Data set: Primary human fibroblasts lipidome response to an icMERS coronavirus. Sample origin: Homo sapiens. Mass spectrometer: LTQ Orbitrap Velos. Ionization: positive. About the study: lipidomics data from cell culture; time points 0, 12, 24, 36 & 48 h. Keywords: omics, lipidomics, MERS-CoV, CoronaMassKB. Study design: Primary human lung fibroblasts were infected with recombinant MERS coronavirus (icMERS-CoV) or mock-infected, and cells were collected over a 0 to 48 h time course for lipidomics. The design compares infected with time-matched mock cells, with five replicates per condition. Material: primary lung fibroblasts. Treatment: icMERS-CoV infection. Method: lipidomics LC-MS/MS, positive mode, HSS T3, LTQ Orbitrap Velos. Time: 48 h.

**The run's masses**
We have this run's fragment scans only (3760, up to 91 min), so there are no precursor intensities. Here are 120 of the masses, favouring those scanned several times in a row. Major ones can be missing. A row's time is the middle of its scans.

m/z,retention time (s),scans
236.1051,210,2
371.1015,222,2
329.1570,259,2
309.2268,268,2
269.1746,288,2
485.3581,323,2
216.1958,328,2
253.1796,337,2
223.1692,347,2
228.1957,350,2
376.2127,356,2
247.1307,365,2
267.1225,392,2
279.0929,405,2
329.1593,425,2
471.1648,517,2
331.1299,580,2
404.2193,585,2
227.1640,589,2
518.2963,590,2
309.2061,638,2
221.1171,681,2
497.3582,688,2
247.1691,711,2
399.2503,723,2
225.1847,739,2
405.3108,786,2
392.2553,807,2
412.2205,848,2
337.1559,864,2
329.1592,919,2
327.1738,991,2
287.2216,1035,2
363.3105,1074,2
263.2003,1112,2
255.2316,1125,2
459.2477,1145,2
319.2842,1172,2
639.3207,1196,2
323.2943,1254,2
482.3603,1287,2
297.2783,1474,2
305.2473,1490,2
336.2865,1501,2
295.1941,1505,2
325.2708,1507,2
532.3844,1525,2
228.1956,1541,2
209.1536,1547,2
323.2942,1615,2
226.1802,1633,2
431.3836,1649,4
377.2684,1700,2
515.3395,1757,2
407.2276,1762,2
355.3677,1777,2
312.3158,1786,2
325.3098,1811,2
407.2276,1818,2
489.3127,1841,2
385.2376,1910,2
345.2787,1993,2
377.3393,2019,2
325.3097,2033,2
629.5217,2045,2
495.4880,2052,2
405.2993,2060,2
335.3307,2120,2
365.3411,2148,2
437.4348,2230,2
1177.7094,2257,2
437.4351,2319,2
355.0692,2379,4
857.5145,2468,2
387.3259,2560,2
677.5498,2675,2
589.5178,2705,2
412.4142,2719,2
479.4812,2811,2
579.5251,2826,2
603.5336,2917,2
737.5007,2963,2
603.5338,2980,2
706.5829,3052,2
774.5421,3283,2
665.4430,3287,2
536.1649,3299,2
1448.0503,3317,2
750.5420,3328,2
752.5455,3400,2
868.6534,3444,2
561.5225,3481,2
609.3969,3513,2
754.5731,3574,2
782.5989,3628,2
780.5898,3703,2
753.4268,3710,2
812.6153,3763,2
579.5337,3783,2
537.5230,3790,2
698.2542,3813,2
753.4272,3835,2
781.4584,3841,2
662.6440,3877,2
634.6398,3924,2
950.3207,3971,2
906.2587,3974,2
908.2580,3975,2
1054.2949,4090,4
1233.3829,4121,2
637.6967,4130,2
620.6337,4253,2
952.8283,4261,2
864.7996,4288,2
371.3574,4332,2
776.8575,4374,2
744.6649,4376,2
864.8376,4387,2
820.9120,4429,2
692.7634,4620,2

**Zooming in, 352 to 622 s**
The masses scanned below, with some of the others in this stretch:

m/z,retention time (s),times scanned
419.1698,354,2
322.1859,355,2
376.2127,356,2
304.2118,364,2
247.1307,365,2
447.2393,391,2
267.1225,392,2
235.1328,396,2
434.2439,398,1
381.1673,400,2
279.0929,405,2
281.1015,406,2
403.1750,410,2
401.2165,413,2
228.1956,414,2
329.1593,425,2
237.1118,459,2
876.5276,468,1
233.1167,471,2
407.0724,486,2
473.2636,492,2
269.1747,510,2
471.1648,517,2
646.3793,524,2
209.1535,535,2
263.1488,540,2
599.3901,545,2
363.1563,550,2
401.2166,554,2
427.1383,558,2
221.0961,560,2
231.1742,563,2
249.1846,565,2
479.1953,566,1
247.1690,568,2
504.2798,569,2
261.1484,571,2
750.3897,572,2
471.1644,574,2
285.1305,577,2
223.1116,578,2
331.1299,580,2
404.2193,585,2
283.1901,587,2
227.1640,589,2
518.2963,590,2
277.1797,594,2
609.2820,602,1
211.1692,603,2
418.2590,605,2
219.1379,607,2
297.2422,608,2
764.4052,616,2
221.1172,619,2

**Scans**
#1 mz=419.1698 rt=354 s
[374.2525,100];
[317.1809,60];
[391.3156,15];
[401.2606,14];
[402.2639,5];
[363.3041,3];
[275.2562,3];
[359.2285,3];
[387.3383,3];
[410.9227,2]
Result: Best ion formula, uncertain: C22H27O8+. This ion alone may not settle the call. Much of the strong signal is not assigned to this ion.

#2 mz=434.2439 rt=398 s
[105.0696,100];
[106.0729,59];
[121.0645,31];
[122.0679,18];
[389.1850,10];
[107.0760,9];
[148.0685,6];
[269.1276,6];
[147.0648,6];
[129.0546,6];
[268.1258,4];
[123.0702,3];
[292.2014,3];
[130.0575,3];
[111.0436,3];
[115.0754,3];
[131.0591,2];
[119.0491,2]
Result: Small ions: 129.0546 C6H9O3+, 121.0645 C8H9O+, 105.0696 C8H9+. Candidate ion formulas, none certain: C26H32N3O3+, score 0.32.

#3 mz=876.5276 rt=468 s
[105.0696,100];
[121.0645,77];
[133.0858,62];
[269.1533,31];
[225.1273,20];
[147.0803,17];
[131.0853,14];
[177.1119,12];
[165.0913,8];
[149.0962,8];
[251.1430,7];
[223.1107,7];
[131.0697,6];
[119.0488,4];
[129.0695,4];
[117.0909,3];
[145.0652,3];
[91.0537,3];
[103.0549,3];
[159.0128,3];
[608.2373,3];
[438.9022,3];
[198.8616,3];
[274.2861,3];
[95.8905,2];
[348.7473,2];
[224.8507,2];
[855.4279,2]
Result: Ion C44H78NO16+, likely [M+NH4]+ of C44H74O16; structure open. Confidence 0.70.
Assigned peaks: 105.0696 C8H9+ | 121.0645 C8H9O+ | 131.0697 C6H11O3+ | 131.0853 C10H11+ | 133.0858 C6H13O3+ | 147.0803 C10H11O+ | 149.0962 C10H13O+ | 165.0913 C10H13O2+ | 177.1119 C8H17O4+ | 223.1107 C16H15O+ | 225.1273 C16H17O+ | 251.1430 C18H19O+ | 269.1533 C18H21O2+
Chance of each structure for C44H74O16 [M+NH4]+: OCCOCCOCCOCCOCCOCCOCCOCCOCCOCCOCCOCCOCCOCCOCCOc1ccc(CCc2ccccc2)cc1 (in silico) (6%) | CC(c1ccccc1)c1ccc(OCCOCCOCCOCCOCCOCCOCCOCCOCCOCCOCCOCCOCCOCCOCCO)cc1 (in silico) (4%) | other (90%)

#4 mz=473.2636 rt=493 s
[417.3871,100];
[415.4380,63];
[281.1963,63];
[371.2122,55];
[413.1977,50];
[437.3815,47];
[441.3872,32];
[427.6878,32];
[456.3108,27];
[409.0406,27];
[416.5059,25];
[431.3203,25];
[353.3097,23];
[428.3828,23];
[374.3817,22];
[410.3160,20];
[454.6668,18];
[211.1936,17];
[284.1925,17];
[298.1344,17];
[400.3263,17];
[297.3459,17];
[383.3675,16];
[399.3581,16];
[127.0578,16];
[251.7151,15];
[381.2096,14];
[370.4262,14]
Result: Best ion formula, uncertain: C26H37N2O6+. Much of the strong signal is not assigned to this ion.

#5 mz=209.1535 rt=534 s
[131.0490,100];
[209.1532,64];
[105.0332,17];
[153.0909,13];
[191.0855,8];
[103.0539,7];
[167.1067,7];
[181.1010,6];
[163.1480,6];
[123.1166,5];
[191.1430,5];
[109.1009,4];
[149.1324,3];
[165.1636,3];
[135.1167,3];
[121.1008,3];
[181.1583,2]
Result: Ion C13H21O2+, likely [M+H]+ of C13H20O2; structure open.

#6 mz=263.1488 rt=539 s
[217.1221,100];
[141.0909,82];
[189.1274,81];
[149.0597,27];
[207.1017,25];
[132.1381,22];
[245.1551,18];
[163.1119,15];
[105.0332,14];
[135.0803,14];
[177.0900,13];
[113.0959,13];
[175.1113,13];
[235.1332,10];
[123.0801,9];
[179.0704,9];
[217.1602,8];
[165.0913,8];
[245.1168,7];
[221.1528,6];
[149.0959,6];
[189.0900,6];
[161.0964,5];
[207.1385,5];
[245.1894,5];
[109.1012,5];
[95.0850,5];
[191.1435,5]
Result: Small ions: 141.0909 C8H13O2+, 132.1381 C7H18NO+, 113.0959 C7H13O+.

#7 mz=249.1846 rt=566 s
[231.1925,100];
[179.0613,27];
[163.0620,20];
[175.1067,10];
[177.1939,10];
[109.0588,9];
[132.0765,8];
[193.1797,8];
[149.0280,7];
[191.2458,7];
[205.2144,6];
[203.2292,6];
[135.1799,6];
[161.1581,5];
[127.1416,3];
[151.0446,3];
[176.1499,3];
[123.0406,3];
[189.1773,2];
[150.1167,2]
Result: Composition C16H25O2+; not identified further. This scan alone may not settle the call. Much of the strong signal is not assigned to this ion.

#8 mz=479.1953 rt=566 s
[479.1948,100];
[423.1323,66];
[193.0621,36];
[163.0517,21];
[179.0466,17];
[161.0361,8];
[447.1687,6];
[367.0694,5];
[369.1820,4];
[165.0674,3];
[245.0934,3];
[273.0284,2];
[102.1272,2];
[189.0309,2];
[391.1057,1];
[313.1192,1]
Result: Best ion formula, uncertain: C21H37O8P2+. Confidence 0.58.
Assigned peaks: 161.0361 C6H10O3P+ | 163.0517 C6H12O3P+ | 165.0674 C6H14O3P+ | 179.0466 C6H12O4P+ | 193.0621 C7H14O4P+ | 245.0934 C11H18O4P+ | 367.0694 C13H21O8P2+ | 369.1820 C19H30O5P+ | 423.1323 C17H29O8P2+ (loss of C4H8) | 447.1687 C20H33O7P2+ (loss of CH4O) | 479.1948 precursor

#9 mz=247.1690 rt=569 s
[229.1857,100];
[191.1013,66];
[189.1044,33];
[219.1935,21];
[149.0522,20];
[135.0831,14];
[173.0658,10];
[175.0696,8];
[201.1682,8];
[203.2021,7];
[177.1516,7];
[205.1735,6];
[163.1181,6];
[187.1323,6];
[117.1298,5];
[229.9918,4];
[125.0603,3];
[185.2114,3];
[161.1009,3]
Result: Composition C16H23O2+; not identified further. This scan alone may not settle the call. Much of the strong signal is not assigned to this ion.

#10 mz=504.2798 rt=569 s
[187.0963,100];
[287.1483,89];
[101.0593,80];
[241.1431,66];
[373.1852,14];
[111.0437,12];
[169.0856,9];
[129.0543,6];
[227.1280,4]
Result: Ion C24H42NO10+, likely [M+NH4]+ of C24H38O10; structure open. Confidence 0.86.
Assigned peaks: 101.0593 C5H9O2+ | 111.0437 C6H7O2+ | 129.0543 C6H9O3+ | 169.0856 C9H13O3+ | 187.0963 C9H15O4+ | 227.1280 C12H19O4+ | 241.1431 C13H21O4+ | 287.1483 C14H23O6+ | 373.1852 C18H29O8+

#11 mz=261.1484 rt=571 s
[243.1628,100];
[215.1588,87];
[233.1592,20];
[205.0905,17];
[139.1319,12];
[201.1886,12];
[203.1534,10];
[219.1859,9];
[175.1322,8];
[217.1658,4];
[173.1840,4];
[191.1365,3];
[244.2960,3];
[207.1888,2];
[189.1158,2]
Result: Composition C16H21O3+; not identified further. This scan alone may not settle the call. Much of the strong signal is not assigned to this ion.

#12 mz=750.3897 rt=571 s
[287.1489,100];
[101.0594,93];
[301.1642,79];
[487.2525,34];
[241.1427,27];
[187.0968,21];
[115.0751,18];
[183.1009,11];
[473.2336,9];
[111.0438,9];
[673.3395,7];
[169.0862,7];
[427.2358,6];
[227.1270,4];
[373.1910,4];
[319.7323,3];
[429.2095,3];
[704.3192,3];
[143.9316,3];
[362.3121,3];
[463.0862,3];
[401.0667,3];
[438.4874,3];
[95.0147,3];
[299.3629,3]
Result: Ion C35H60NO16+, likely [M+NH4]+ of C35H56O16; structure open. Confidence 0.86.
Assigned peaks: 101.0594 C5H9O2+ | 111.0438 C6H7O2+ | 115.0751 C6H11O2+ | 169.0862 C9H13O3+ | 183.1009 C10H15O3+ | 187.0968 C9H15O4+ | 241.1427 C13H21O4+ | 287.1489 C14H23O6+ | 301.1642 C15H25O6+ | 487.2525 C24H39O10+ | 673.3395 C33H53O14+ (loss of C2H7NO2)

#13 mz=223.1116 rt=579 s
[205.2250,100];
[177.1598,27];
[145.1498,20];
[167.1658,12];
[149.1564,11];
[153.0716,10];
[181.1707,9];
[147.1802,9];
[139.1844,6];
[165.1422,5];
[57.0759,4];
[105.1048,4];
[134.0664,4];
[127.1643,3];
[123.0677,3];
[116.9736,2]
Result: Composition C16H15O+; not identified further. This scan alone may not settle the call. Much of the strong signal is not assigned to this ion.

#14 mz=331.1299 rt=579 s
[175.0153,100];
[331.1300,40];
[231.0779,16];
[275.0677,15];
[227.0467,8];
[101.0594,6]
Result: Best ion formula, uncertain: C15H24O6P+. Confidence 0.50.
Assigned peaks: 101.0594 C5H9O2+ | 175.0153 C6H8O4P+ | 227.0467 C10H12O4P+ | 231.0779 C10H16O4P+ | 275.0677 C11H16O6P+ (loss of C4H8) | 331.1300 precursor
Chance of each structure for C15H23O6P [M+H]+: CCCCOP(=O)(OCC1(CO)COC1)Oc1ccccc1 (in silico) (15%) | other (85%)

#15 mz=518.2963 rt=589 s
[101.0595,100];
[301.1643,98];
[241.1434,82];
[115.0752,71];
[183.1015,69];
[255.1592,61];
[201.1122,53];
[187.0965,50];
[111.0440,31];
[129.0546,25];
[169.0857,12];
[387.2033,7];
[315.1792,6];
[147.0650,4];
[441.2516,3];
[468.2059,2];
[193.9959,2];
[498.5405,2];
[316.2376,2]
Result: Ion C25H44NO10+, likely [M+NH4]+ of C25H40O10; structure open. Confidence 0.73.
Assigned peaks: 101.0595 C5H9O2+ | 111.0440 C6H7O2+ | 115.0752 C6H11O2+ | 129.0546 C6H9O3+ | 147.0650 C6H11O4+ | 169.0857 C9H13O3+ | 183.1015 C10H15O3+ | 187.0965 C9H15O4+ | 201.1122 C10H17O4+ | 241.1434 C13H21O4+ | 255.1592 C14H23O4+ | 301.1643 C15H25O6+ | 315.1792 C16H27O6+

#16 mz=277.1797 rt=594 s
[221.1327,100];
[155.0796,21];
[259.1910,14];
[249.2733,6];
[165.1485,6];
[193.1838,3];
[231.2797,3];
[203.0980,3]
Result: Composition C17H25O3+; not identified further. This scan alone may not settle the call.

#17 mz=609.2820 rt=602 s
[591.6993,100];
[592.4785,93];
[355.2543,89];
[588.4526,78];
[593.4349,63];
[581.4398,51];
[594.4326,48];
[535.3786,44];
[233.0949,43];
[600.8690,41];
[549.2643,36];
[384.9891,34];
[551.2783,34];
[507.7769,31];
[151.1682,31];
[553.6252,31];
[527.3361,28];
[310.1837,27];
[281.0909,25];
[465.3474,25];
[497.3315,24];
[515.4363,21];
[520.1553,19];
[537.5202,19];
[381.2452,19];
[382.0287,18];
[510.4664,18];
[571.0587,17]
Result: Best ion formula, uncertain: C36H42NaO7+. This ion alone may not settle the call. Much of the strong signal is not assigned to this ion.

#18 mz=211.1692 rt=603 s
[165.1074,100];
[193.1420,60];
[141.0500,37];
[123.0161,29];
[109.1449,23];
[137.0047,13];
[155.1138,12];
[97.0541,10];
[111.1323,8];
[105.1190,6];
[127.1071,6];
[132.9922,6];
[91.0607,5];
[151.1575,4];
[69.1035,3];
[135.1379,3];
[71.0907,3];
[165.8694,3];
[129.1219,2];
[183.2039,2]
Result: Composition C13H23O2+; not identified further. This scan alone may not settle the call. Much of the strong signal is not assigned to this ion.

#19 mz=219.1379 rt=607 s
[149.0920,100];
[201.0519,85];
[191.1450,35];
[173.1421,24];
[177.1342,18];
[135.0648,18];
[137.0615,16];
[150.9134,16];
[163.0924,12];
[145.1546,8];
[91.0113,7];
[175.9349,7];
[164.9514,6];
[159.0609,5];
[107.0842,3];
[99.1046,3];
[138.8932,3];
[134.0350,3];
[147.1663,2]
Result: Composition C14H19O2+; not identified further. This scan alone may not settle the call. Much of the strong signal is not assigned to this ion.

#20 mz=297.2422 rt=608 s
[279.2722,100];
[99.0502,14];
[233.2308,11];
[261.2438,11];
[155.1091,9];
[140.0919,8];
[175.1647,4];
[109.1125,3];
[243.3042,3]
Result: Composition C18H33O3+; not identified further. This scan alone may not settle the call. Much of the strong signal is not assigned to this ion.

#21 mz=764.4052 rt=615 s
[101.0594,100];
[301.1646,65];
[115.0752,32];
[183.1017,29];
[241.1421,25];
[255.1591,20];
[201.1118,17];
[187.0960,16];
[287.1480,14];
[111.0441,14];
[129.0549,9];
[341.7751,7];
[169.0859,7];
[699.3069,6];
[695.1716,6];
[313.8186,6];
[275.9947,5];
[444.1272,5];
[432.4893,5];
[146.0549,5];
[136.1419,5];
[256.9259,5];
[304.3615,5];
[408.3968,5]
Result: Best ion formula, uncertain: C36H62NO16+. Confidence 0.69.
Assigned peaks: 101.0594 C5H9O2+ | 111.0441 C6H7O2+ | 115.0752 C6H11O2+ | 129.0549 C6H9O3+ | 169.0859 C9H13O3+ | 183.1017 C10H15O3+ | 187.0960 C9H15O4+ | 201.1118 C10H17O4+ | 241.1421 C13H21O4+ | 255.1591 C14H23O4+ | 287.1480 C14H23O6+ | 301.1646 C15H25O6+

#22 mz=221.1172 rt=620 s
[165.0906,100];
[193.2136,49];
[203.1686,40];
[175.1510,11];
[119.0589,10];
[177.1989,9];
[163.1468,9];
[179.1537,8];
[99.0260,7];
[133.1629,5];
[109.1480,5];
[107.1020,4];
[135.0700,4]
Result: Best ion formula, uncertain: C13H17O3+. Much of the strong signal is not assigned to this ion.

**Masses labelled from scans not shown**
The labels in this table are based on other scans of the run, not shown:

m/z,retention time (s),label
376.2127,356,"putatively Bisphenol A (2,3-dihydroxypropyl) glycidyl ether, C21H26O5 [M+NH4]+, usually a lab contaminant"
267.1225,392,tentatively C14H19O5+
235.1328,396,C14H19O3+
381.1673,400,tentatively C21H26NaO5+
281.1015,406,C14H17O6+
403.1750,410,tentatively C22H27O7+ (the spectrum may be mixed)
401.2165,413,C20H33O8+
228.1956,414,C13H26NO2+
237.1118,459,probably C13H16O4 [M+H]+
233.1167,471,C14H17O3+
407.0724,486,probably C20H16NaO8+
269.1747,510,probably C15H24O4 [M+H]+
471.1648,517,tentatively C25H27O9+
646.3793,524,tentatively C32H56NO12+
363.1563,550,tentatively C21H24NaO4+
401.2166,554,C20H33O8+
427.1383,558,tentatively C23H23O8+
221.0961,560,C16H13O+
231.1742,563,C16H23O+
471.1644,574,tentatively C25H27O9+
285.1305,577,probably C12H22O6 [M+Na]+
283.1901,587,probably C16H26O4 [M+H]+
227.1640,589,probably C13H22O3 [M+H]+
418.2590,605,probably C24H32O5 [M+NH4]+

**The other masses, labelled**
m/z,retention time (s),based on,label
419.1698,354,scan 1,tentatively C22H27O8+ (the spectrum may be mixed)
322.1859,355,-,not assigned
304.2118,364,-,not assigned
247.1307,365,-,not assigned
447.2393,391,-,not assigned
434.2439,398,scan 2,not assigned
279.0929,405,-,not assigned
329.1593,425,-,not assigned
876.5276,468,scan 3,probably C44H74O16 [M+NH4]+
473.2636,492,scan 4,tentatively C26H37N2O6+ (the spectrum may be mixed)
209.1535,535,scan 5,probably C13H20O2 [M+H]+
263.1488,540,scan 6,not assigned
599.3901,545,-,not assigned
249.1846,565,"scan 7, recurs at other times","probably C16H25O2+ (the spectrum may be mixed) (perhaps background, or a peak's tail)"
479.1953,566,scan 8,tentatively C21H37O8P2+
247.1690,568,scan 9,probably C16H23O2+ (the spectrum may be mixed)
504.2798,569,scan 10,probably C24H38O10 [M+NH4]+
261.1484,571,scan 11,probably C16H21O3+ (the spectrum may be mixed)
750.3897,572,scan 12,probably C35H56O16 [M+NH4]+
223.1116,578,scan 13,probably C16H15O+ (the spectrum may be mixed)
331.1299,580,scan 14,tentatively C15H24O6P+
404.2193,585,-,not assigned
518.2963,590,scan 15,probably C25H40O10 [M+NH4]+
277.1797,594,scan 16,probably C17H25O3+
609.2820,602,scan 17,tentatively C36H42NaO7+ (the spectrum may be mixed)
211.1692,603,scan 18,probably C13H23O2+ (the spectrum may be mixed)
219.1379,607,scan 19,probably C14H19O2+ (the spectrum may be mixed)
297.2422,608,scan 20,probably C18H33O3+ (the spectrum may be mixed)
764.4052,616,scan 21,tentatively C36H62NO16+
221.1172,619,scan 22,tentatively C13H17O3+ (the spectrum may be mixed)